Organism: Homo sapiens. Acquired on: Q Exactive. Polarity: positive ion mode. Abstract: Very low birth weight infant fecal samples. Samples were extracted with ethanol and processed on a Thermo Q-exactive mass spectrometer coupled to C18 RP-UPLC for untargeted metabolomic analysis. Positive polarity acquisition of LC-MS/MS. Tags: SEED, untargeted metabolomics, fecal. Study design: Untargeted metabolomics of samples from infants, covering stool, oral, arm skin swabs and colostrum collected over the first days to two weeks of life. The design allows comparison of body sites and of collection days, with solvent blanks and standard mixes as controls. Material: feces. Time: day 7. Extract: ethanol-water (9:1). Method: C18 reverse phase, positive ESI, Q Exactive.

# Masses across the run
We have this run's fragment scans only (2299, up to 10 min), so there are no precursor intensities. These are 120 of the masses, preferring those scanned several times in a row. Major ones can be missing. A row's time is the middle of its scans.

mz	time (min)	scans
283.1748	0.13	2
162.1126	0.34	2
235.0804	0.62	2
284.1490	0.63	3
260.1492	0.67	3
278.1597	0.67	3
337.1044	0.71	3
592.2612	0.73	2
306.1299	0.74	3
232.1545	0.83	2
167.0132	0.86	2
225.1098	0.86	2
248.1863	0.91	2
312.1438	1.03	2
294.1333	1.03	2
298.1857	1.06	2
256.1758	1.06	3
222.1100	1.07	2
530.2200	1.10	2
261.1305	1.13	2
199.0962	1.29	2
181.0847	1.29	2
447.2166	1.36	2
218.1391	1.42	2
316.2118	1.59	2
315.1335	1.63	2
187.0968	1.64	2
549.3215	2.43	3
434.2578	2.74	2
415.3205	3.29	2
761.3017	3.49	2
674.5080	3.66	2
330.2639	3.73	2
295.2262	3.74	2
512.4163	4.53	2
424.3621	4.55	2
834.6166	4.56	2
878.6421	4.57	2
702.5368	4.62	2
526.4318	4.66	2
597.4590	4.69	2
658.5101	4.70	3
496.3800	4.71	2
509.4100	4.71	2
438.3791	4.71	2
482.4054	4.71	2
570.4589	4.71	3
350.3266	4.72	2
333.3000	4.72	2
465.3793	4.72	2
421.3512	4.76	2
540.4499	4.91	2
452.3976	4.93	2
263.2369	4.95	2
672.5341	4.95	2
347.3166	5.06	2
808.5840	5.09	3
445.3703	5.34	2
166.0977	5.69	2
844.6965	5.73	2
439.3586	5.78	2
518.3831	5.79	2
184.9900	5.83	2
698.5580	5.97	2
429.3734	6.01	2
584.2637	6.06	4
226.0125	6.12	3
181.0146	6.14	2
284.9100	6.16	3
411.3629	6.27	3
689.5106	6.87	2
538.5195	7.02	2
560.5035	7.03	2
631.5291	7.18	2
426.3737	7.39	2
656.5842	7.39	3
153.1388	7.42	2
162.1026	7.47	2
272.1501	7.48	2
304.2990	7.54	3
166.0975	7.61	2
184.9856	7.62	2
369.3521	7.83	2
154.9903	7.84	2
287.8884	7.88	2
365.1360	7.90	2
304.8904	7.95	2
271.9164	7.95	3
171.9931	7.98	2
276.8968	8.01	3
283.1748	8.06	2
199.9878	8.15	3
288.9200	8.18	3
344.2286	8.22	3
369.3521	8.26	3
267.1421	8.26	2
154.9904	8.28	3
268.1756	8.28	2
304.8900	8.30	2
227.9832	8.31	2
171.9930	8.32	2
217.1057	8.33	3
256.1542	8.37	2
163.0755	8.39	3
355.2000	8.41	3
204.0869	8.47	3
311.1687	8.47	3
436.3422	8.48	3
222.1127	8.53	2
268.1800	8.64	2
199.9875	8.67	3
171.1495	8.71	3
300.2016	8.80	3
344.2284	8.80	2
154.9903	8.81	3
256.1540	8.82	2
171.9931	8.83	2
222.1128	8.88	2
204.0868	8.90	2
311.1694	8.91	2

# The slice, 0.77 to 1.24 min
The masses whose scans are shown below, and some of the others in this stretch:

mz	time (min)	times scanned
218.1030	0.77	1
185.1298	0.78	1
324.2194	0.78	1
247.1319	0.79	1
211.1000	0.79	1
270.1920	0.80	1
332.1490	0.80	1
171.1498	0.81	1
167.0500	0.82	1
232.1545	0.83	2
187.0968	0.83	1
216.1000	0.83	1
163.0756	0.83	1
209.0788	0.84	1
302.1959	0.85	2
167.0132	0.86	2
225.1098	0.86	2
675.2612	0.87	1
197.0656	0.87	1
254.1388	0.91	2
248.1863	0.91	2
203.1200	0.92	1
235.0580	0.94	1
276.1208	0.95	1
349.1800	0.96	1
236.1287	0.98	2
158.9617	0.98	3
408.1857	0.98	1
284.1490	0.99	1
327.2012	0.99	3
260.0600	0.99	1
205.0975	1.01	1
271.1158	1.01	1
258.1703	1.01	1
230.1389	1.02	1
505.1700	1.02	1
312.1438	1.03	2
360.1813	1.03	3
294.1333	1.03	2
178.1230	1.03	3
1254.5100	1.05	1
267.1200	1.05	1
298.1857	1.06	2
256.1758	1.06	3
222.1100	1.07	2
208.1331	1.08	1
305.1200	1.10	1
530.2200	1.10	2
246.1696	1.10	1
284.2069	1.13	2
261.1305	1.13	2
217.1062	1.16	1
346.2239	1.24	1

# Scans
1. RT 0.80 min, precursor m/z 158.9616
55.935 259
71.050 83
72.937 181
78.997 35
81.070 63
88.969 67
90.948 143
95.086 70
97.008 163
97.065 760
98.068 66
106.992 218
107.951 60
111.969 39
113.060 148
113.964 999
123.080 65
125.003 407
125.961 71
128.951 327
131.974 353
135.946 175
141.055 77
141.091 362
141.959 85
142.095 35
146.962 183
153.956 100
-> Reads as salt cluster ion.

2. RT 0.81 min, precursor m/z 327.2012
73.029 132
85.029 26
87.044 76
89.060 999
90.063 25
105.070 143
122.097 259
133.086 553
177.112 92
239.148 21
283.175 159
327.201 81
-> Tentatively heptaethylene glycol, OCCOCCOCCOCCOCCOCCOCCO (C14H30O8, [M+H]+). Class: Organooxygen compounds.
Ranked candidates for C14H30O8 [M+H]+:
heptaethylene glycol, OCCOCCOCCOCCOCCOCCOCCO (0.57)
something else (0.43)
Peak formulas, by exact mass:
327.201: C14H31O8+ precursor
283.175: C12H27O7+ (loss of C2H4O)
177.112: C8H17O4+
133.086: C6H13O3+
105.070: C8H9+
89.060: C4H9O2+
87.044: C4H7O2+
73.029: C3H5O2+

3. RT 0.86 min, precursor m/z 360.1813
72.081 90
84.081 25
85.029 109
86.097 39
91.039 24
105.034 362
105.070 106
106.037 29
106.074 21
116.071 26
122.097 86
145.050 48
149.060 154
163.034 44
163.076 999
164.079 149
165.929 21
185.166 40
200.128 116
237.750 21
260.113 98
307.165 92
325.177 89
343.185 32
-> Tentatively Di(propylene glycol) dibenzoate, CC(COCC(C)OC(=O)c1ccccc1)OC(=O)c1ccccc1 (C20H22O5, [M+NH4]+).
Ranked candidates for C20H22O5 [M+NH4]+:
Di(propylene glycol) dibenzoate, CC(COCC(C)OC(=O)c1ccccc1)OC(=O)c1ccccc1 (0.58)
2-(2-benzoyloxypropoxy)propyl benzoate, CC(COC(=O)c1ccccc1)OCC(C)OC(=O)c1ccccc1 (0.14)
2-(1-benzoyloxypropan-2-yloxy)propyl benzoate, CC(COC(=O)c1ccccc1)OC(C)COC(=O)c1ccccc1 (0.06)
3-(3-benzoyloxypropoxy)propyl benzoate, O=C(OCCCOCCCOC(=O)c1ccccc1)c1ccccc1 (0.04)
something else (0.18)
Peak formulas, by exact mass:
200.128: C10H18NO3+
163.076: C10H11O2+
149.060: C9H9O2+
145.050: C6H9O4+
105.070: C8H9+
105.034: C7H5O+
85.029: C4H5O2+

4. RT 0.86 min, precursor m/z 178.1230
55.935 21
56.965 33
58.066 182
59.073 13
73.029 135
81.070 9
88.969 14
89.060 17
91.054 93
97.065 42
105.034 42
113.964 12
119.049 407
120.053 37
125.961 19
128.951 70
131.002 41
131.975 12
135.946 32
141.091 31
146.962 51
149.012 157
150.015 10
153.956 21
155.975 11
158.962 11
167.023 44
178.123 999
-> C11H16NO+; most likely C11H16NO as [M]+. No structure assigned.
Ranked candidates for C11H16NO [M]+:
trimethyl(phenacyl)azanium, C[N+](C)(C)CC(=O)c1ccccc1 (0.51)
something else (0.49)
Peak formulas, by exact mass:
178.123: C11H16NO+ precursor
119.049: C8H7O+ (loss of C3H9N)
105.034: C7H5O+ (loss of C4H11N)
97.065: C6H9O+ (loss of C5H7N)
91.054: C7H7+ (loss of C4H9NO)
58.066: C3H8N+

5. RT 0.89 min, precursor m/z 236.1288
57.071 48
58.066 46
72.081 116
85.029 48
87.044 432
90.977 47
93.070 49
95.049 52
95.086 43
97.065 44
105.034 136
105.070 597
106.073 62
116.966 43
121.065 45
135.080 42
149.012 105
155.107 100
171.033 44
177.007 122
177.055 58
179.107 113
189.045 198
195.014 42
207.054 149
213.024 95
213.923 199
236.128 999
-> Ion formula probably C13H18NO3+.
Ranked candidates for C13H17NO3 [M+H]+:
5-oxo-5-(2-phenylethylamino)pentanoic acid, O=C(O)CCCC(=O)NCCc1ccccc1 (0.04)
ethyl 2-[formyl-[(1R)-1-phenylethyl]amino]acetate, CCOC(=O)CN(C=O)C(C)c1ccccc1 (0.04)
Leccinine A, CCOC(=O)CN(C=O)CCc1ccccc1 (0.04)
something else (0.88)
Peak formulas, by exact mass:
236.128: C13H18NO3+ precursor
179.107: C11H15O2+ (loss of C2H3NO)
177.055: C10H9O3+ (loss of C3H9N)
155.107: C9H15O2+ (loss of C4H3NO)
135.080: C9H11O+
121.065: C8H9O+
105.070: C8H9+
105.034: C7H5O+
97.065: C6H9O+
95.086: C7H11+
95.049: C6H7O+
93.070: C7H9+
87.044: C4H7O2+
85.029: C4H5O2+
72.081: C4H10N+
58.066: C3H8N+
57.071: C4H9+

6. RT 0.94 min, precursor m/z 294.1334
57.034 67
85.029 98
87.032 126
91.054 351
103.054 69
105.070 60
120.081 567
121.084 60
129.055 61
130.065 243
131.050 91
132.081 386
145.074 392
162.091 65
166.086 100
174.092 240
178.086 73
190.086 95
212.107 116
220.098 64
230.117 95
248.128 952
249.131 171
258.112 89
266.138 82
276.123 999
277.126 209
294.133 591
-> Ion formula C15H20NO5+; adduct and structure open.
Peak formulas, by exact mass:
294.133: C15H20NO5+ precursor
276.123: C15H18NO4+ (loss of H2O)
266.138: C14H20NO4+ (loss of CO)
258.112: C15H16NO3+ (loss of 2 H2O)
248.128: C14H18NO3+ (loss of CH2O2)
230.117: C14H16NO2+ (loss of CH2O2 + H2O)
220.098: C12H14NO3+ (loss of C3H6O2)
212.107: C14H14NO+
190.086: C11H12NO2+
178.086: C10H12NO2+
174.092: C11H12NO+
166.086: C9H12NO2+
162.091: C10H12NO+
132.081: C9H10N+
131.050: C9H7O+
130.065: C9H8N+
129.055: C6H9O3+
120.081: C8H10N+
105.070: C8H9+
103.054: C8H7+
91.054: C7H7+
85.029: C4H5O2+
57.034: C3H5O+

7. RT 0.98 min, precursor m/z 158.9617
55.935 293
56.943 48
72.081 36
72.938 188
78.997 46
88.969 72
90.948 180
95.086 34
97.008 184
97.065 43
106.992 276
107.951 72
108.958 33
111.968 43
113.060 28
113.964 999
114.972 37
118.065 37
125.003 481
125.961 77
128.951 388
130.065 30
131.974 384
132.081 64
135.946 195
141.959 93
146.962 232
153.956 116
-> Reads as salt cluster ion.

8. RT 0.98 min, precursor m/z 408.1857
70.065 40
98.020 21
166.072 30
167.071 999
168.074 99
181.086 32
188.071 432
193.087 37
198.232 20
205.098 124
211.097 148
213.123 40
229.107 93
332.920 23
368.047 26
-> Ion formula C17H30NO10+; adduct and structure open. A better scan would help confirm this.
Peak formulas, by exact mass:
229.107: C11H17O5+
211.097: C11H15O4+
188.071: C11H10NO2+
167.071: C9H11O3+

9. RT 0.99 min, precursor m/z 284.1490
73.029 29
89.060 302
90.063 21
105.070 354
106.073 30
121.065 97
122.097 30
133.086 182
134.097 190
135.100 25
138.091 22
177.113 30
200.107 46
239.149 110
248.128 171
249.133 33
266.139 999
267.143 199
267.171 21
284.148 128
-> C14H22NO5+; most likely C14H21NO5 as [M+H]+. No structure assigned.
Peak formulas, by exact mass:
284.148: C14H22NO5+ precursor
266.139: C14H20NO4+ (loss of H2O)
248.128: C14H18NO3+ (loss of 2 H2O)
200.107: C13H14NO+
134.097: C9H12N+
133.086: C6H13O3+
121.065: C8H9O+
105.070: C8H9+
89.060: C4H9O2+

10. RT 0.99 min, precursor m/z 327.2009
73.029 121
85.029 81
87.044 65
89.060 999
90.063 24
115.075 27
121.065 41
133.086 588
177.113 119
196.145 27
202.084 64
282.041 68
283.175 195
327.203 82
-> Tentatively heptaethylene glycol, OCCOCCOCCOCCOCCOCCOCCO (C14H30O8, [M+H]+).
Ranked candidates for C14H30O8 [M+H]+:
heptaethylene glycol, OCCOCCOCCOCCOCCOCCOCCO (0.58)
something else (0.42)
Peak formulas, by exact mass:
327.203: C14H31O8+ precursor
283.175: C12H27O7+ (loss of C2H4O)
177.113: C8H17O4+
133.086: C6H13O3+
121.065: C8H9O+
89.060: C4H9O2+
87.044: C4H7O2+
85.029: C4H5O2+
73.029: C3H5O2+

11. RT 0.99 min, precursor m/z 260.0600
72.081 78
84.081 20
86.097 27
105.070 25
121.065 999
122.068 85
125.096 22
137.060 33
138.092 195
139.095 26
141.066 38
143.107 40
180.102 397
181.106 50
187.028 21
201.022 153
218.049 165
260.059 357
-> Likely [4-(2-acetamidoethyl)phenyl] hydrogen sulfate, CC(=O)NCCc1ccc(OS(=O)(=O)O)cc1 (C10H13NO5S, [M+H]+).
Ranked candidates for C10H13NO5S [M+H]+:
[4-(2-acetamidoethyl)phenyl] hydrogen sulfate, CC(=O)NCCc1ccc(OS(=O)(=O)O)cc1 (0.73)
something else (0.27)
Peak formulas, by exact mass:
260.059: C10H14NO5S+ precursor
218.049: C8H12NO4S+ (loss of C2H2O)
201.022: C8H9O4S+ (loss of C2H5NO)
180.102: C10H14NO2+ (loss of SO3)
138.092: C8H12NO+
121.065: C8H9O+
72.081: C4H10N+

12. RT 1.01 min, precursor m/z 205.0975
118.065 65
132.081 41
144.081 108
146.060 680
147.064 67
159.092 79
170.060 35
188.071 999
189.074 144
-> Tryptophan, C11H12N2O2, [M+H]+, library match (level 2). SMILES NC(Cc1c[nH]c2ccccc12)C(=O)O The isomer O=C(O)CNCc1c[nH]c2ccccc12 fits about as well.
Peak formulas, by exact mass:
188.071: C11H10NO2+ (loss of NH3)
170.060: C11H8NO+ (loss of H2O + NH3)
159.092: C10H11N2+ (loss of CH2O2)
146.060: C9H8NO+ (loss of C2H5NO)
144.081: C10H10N+ (loss of CH3NO2)
132.081: C9H10N+ (loss of C2H3NO2)
118.065: C8H8N+ (loss of C3H5NO2)

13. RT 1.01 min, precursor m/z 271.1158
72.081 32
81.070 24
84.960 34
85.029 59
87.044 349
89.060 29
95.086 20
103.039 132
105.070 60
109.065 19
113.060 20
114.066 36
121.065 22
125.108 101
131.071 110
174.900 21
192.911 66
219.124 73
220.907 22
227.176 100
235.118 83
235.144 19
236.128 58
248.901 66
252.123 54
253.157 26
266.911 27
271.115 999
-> Ion formula probably C11H20NaO6+. This ion alone may not settle the call.
Peak formulas, by exact mass:
271.115: C11H20NaO6+ precursor
235.118: C10H19O6+ (loss of CHNa)
219.124: C10H19O5+ (loss of CHNaO)
131.071: C6H11O3+
121.065: C8H9O+
113.060: C6H9O2+
109.065: C7H9O+
105.070: C8H9+
103.039: C4H7O3+
95.086: C7H11+
89.060: C4H9O2+
87.044: C4H7O2+
85.029: C4H5O2+
81.070: C6H9+

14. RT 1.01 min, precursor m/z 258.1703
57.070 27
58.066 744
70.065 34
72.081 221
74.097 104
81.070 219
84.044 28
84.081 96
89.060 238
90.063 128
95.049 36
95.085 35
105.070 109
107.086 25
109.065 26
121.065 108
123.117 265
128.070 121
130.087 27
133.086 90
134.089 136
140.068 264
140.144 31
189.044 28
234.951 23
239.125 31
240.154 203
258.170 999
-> C13H24NO4+; most likely C13H23NO4 as [M+H]+. No structure assigned.
Ranked candidates for C13H23NO4 [M+H]+:
4-oxo-4-(2,2,6,6-tetramethylpiperidin-4-yl)oxybutanoic acid, CC1(C)CC(OC(=O)CCC(=O)O)CC(C)(C)N1 (0.24)
COC(=O)CC(=O)OC1CC(C)(C)NC(C)(C)C1 (0.05)
something else (0.71)
Peak formulas, by exact mass:
258.170: C13H24NO4+ precursor
140.144: C9H18N+
133.086: C6H13O3+
128.070: C6H10NO2+
123.117: C9H15+
121.065: C8H9O+
105.070: C8H9+
95.085: C7H11+
95.049: C6H7O+
89.060: C4H9O2+
84.081: C5H10N+
81.070: C6H9+
74.097: C4H12N+
72.081: C4H10N+
70.065: C4H8N+
58.066: C3H8N+

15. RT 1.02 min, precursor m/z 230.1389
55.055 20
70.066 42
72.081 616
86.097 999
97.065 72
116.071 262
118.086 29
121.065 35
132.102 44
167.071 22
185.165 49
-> Ion formula C11H20NO4+; adduct and structure open. Class: Carboxylic acids and derivatives. A better scan would help confirm this.
Peak formulas, by exact mass:
132.102: C6H14NO2+ (loss of C5H6O2)
116.071: C5H10NO2+
97.065: C6H9O+
86.097: C5H12N+
72.081: C4H10N+
70.066: C4H8N+

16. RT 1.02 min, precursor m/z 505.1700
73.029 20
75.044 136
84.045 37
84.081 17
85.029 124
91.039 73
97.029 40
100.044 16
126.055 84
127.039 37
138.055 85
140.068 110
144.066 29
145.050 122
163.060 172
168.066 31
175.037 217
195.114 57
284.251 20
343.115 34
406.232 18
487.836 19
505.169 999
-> C23H30NaO11+; most likely C23H30O11 as [M+Na]+. No structure assigned. A better scan would help confirm this.
Ranked candidates for C23H30O11 [M+Na]+:
COc1cc(C(CO)C(O)c2ccc(OC3OC(CO)C(O)C(O)C3O)c(OC)c2)ccc1O (0.12)
something else (0.88)
Peak formulas, by exact mass:
505.169: C23H30NaO11+ precursor
343.115: C17H20NaO6+
175.037: C8H8NaO3+
163.060: C6H11O5+
145.050: C6H9O4+
127.039: C6H7O3+
97.029: C5H5O2+
91.039: C3H7O3+
85.029: C4H5O2+
75.044: C3H7O2+
73.029: C3H5O2+

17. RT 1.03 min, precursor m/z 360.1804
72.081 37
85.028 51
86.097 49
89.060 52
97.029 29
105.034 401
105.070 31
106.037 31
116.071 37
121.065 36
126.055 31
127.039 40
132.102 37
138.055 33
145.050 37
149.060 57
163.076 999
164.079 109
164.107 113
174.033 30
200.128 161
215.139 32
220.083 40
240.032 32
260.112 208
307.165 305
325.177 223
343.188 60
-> Ion formula C20H26NO5+; adduct and structure open.
Ranked candidates for C20H22O5 [M+NH4]+:
Di(propylene glycol) dibenzoate, CC(COCC(C)OC(=O)c1ccccc1)OC(=O)c1ccccc1 (0.23)
2-(2-benzoyloxypropoxy)propyl benzoate, CC(COC(=O)c1ccccc1)OCC(C)OC(=O)c1ccccc1 (0.03)
something else (0.74)
Peak formulas, by exact mass:
200.128: C10H18NO3+
164.107: C10H14NO+
163.076: C10H11O2+
149.060: C9H9O2+
127.039: C6H7O3+
105.034: C7H5O+
86.097: C5H12N+
85.028: C4H5O2+

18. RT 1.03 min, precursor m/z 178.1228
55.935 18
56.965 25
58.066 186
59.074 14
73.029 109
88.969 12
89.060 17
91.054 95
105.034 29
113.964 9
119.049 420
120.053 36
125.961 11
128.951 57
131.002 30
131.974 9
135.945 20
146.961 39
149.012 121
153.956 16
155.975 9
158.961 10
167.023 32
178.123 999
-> C11H16NO+; most likely C11H16NO as [M]+. No structure assigned.
Ranked candidates for C11H16NO [M]+:
trimethyl(phenacyl)azanium, C[N+](C)(C)CC(=O)c1ccccc1 (0.52)
something else (0.48)
Peak formulas, by exact mass:
178.123: C11H16NO+ precursor
119.049: C8H7O+ (loss of C3H9N)
105.034: C7H5O+ (loss of C4H11N)
91.054: C7H7+ (loss of C4H9NO)
58.066: C3H8N+

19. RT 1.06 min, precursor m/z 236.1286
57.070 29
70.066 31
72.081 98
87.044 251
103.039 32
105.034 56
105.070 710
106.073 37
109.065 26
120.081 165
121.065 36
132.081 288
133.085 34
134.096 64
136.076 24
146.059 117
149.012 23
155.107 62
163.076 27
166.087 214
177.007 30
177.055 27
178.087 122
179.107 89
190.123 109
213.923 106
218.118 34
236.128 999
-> Ion formula C13H18NO3+; adduct and structure open.
Peak formulas, by exact mass:
236.128: C13H18NO3+ precursor
218.118: C13H16NO2+ (loss of H2O)
190.123: C12H16NO+ (loss of CH2O2)
179.107: C11H15O2+ (loss of C2H3NO)
178.087: C10H12NO2+ (loss of C3H6O)
166.087: C9H12NO2+ (loss of C4H6O)
155.107: C9H15O2+ (loss of C4H3NO)
146.059: C9H8NO+ (loss of C4H10O2)
134.096: C9H12N+
132.081: C9H10N+
121.065: C8H9O+
120.081: C8H10N+
105.070: C8H9+
105.034: C7H5O+
103.039: C4H7O3+
87.044: C4H7O2+
72.081: C4H10N+
70.066: C4H8N+
57.070: C4H9+

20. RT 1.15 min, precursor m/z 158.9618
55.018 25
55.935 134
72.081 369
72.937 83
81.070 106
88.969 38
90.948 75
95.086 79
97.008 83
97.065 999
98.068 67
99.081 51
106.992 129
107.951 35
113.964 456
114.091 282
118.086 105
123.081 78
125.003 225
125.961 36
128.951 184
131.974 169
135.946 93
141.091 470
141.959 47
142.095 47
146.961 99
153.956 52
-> Reads as salt cluster ion. A better scan would help confirm this.

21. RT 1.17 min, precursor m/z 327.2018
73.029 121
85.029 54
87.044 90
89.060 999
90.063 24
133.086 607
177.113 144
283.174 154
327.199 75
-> Tentatively heptaethylene glycol, OCCOCCOCCOCCOCCOCCOCCO (C14H30O8, [M+H]+).
Ranked candidates for C14H30O8 [M+H]+:
heptaethylene glycol, OCCOCCOCCOCCOCCOCCOCCO (0.59)
something else (0.41)
Peak formulas, by exact mass:
327.199: C14H31O8+ precursor
283.174: C12H27O7+ (loss of C2H4O)
177.113: C8H17O4+
133.086: C6H13O3+
89.060: C4H9O2+
87.044: C4H7O2+
85.029: C4H5O2+
73.029: C3H5O2+

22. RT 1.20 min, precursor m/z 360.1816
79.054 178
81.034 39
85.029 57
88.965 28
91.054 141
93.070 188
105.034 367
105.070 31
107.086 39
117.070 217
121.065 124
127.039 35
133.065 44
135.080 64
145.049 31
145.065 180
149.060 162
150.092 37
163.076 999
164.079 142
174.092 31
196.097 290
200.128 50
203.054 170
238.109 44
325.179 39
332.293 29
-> C20H26NO5+; most likely C20H25NO5 as [M+H]+. No structure assigned.
Ranked candidates for C20H25NO5 [M+H]+:
COC(=O)C1=COC(OC(=O)NCCc2ccccc2)C2C(C)CCC12 (0.07)
COC(=O)C1=COC(OC(=O)N(C)Cc2ccccc2)C2C(C)CCC12 (0.03)
something else (0.90)
Peak formulas, by exact mass:
200.128: C10H18NO3+
196.097: C10H14NO3+
163.076: C10H11O2+
149.060: C9H9O2+
145.065: C10H9O+
135.080: C9H11O+
133.065: C9H9O+
121.065: C8H9O+
117.070: C9H9+
105.034: C7H5O+
93.070: C7H9+
91.054: C7H7+
85.029: C4H5O2+
79.054: C6H7+

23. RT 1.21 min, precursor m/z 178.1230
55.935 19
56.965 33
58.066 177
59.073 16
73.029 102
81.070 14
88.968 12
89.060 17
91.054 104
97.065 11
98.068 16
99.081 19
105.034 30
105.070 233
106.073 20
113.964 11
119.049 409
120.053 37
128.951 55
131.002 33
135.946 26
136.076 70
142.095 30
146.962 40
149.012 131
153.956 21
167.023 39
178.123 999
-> [M]+ of C11H16NO; a weak lead is trimethyl(phenacyl)azanium, C[N+](C)(C)CC(=O)c1ccccc1 or something close to it.
Ranked candidates for C11H16NO [M]+:
trimethyl(phenacyl)azanium, C[N+](C)(C)CC(=O)c1ccccc1 (0.25)
something else (0.75)
Peak formulas, by exact mass:
178.123: C11H16NO+ precursor
136.076: C8H10NO+ (loss of C3H6)
119.049: C8H7O+ (loss of C3H9N)
105.070: C8H9+ (loss of C3H7NO)
105.034: C7H5O+ (loss of C4H11N)
99.081: C6H11O+ (loss of C5H5N)
91.054: C7H7+ (loss of C4H9NO)
58.066: C3H8N+

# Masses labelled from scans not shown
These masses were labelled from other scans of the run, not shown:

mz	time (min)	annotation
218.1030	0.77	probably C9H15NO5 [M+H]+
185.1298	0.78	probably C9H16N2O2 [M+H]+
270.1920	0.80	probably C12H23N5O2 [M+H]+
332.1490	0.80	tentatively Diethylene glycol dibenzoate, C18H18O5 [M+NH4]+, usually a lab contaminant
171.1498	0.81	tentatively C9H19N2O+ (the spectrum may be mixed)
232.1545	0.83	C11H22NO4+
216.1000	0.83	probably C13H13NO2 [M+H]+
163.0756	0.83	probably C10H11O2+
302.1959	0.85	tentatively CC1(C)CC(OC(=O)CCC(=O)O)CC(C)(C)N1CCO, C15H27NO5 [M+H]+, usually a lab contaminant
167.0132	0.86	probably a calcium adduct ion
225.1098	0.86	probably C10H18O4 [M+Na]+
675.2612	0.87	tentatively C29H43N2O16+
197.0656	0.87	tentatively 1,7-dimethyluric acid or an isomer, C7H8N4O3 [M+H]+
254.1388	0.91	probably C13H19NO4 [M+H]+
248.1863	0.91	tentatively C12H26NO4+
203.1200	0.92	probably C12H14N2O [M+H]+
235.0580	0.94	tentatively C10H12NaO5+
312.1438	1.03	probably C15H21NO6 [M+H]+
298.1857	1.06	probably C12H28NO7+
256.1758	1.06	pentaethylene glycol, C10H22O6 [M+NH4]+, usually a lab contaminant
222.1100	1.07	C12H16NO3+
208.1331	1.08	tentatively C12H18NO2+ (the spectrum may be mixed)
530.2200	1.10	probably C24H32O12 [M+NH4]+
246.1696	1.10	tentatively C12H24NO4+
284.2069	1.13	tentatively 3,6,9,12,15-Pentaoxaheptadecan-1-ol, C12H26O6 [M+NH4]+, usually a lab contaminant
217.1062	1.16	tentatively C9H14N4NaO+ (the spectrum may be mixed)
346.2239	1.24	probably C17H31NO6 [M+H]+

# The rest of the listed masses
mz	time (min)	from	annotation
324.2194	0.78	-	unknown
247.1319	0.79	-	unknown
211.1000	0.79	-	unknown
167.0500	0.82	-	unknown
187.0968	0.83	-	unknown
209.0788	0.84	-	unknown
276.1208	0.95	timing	probably [M+Na]+ of the molecule that gives 254.1388 (C13H19NO4)
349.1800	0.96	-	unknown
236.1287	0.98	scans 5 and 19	tentatively C13H18NO3+
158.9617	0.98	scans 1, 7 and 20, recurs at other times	probably a salt cluster ion (perhaps background, or a peak's tail)
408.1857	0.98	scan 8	probably C17H30NO10+
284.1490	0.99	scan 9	probably C14H21NO5 [M+H]+
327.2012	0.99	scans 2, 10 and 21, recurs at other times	tentatively heptaethylene glycol, C14H30O8 [M+H]+, usually a lab contaminant (perhaps background, or a peak's tail)
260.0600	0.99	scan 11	likely [4-(2-acetamidoethyl)phenyl] hydrogen sulfate, C10H13NO5S [M+H]+
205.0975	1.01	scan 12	putatively Tryptophan or an isomer, C11H12N2O2 [M+H]+
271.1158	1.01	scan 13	tentatively C11H20NaO6+
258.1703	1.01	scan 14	probably C13H23NO4 [M+H]+
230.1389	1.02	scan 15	probably C11H20NO4+
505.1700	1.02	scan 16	probably C23H30O11 [M+Na]+
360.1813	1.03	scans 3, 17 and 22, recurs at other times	tentatively Di(propylene glycol) dibenzoate, C20H22O5 [M+NH4]+, usually a lab contaminant (perhaps background, or a peak's tail)
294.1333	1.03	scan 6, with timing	probably [M+H-H2O]+ of the molecule that gives 312.1438 (C15H21NO6)
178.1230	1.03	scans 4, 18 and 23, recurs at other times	tentatively trimethyl(phenacyl)azanium or an isomer, C11H16NO [M]+ (perhaps background, or a peak's tail)
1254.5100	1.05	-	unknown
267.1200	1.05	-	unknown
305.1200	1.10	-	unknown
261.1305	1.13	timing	probably [M+Na]+ of the molecule that gives 256.1758 (pentaethylene glycol), usually a lab contaminant

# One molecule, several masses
- At 0.91 min, 2 masses probably come from one molecule, C13H19NO4: 254.1388 [M+H]+ and 276.1208 [M+Na]+.
- At 1.03 min, 2 masses probably come from one molecule, C15H21NO6: 312.1438 [M+H]+ and 294.1333 [M+H-H2O]+.
- At 1.06 min, 2 masses probably come from one molecule, pentaethylene glycol (C10H22O6), usually a lab contaminant: 256.1758 [M+NH4]+ and 261.1305 [M+Na]+.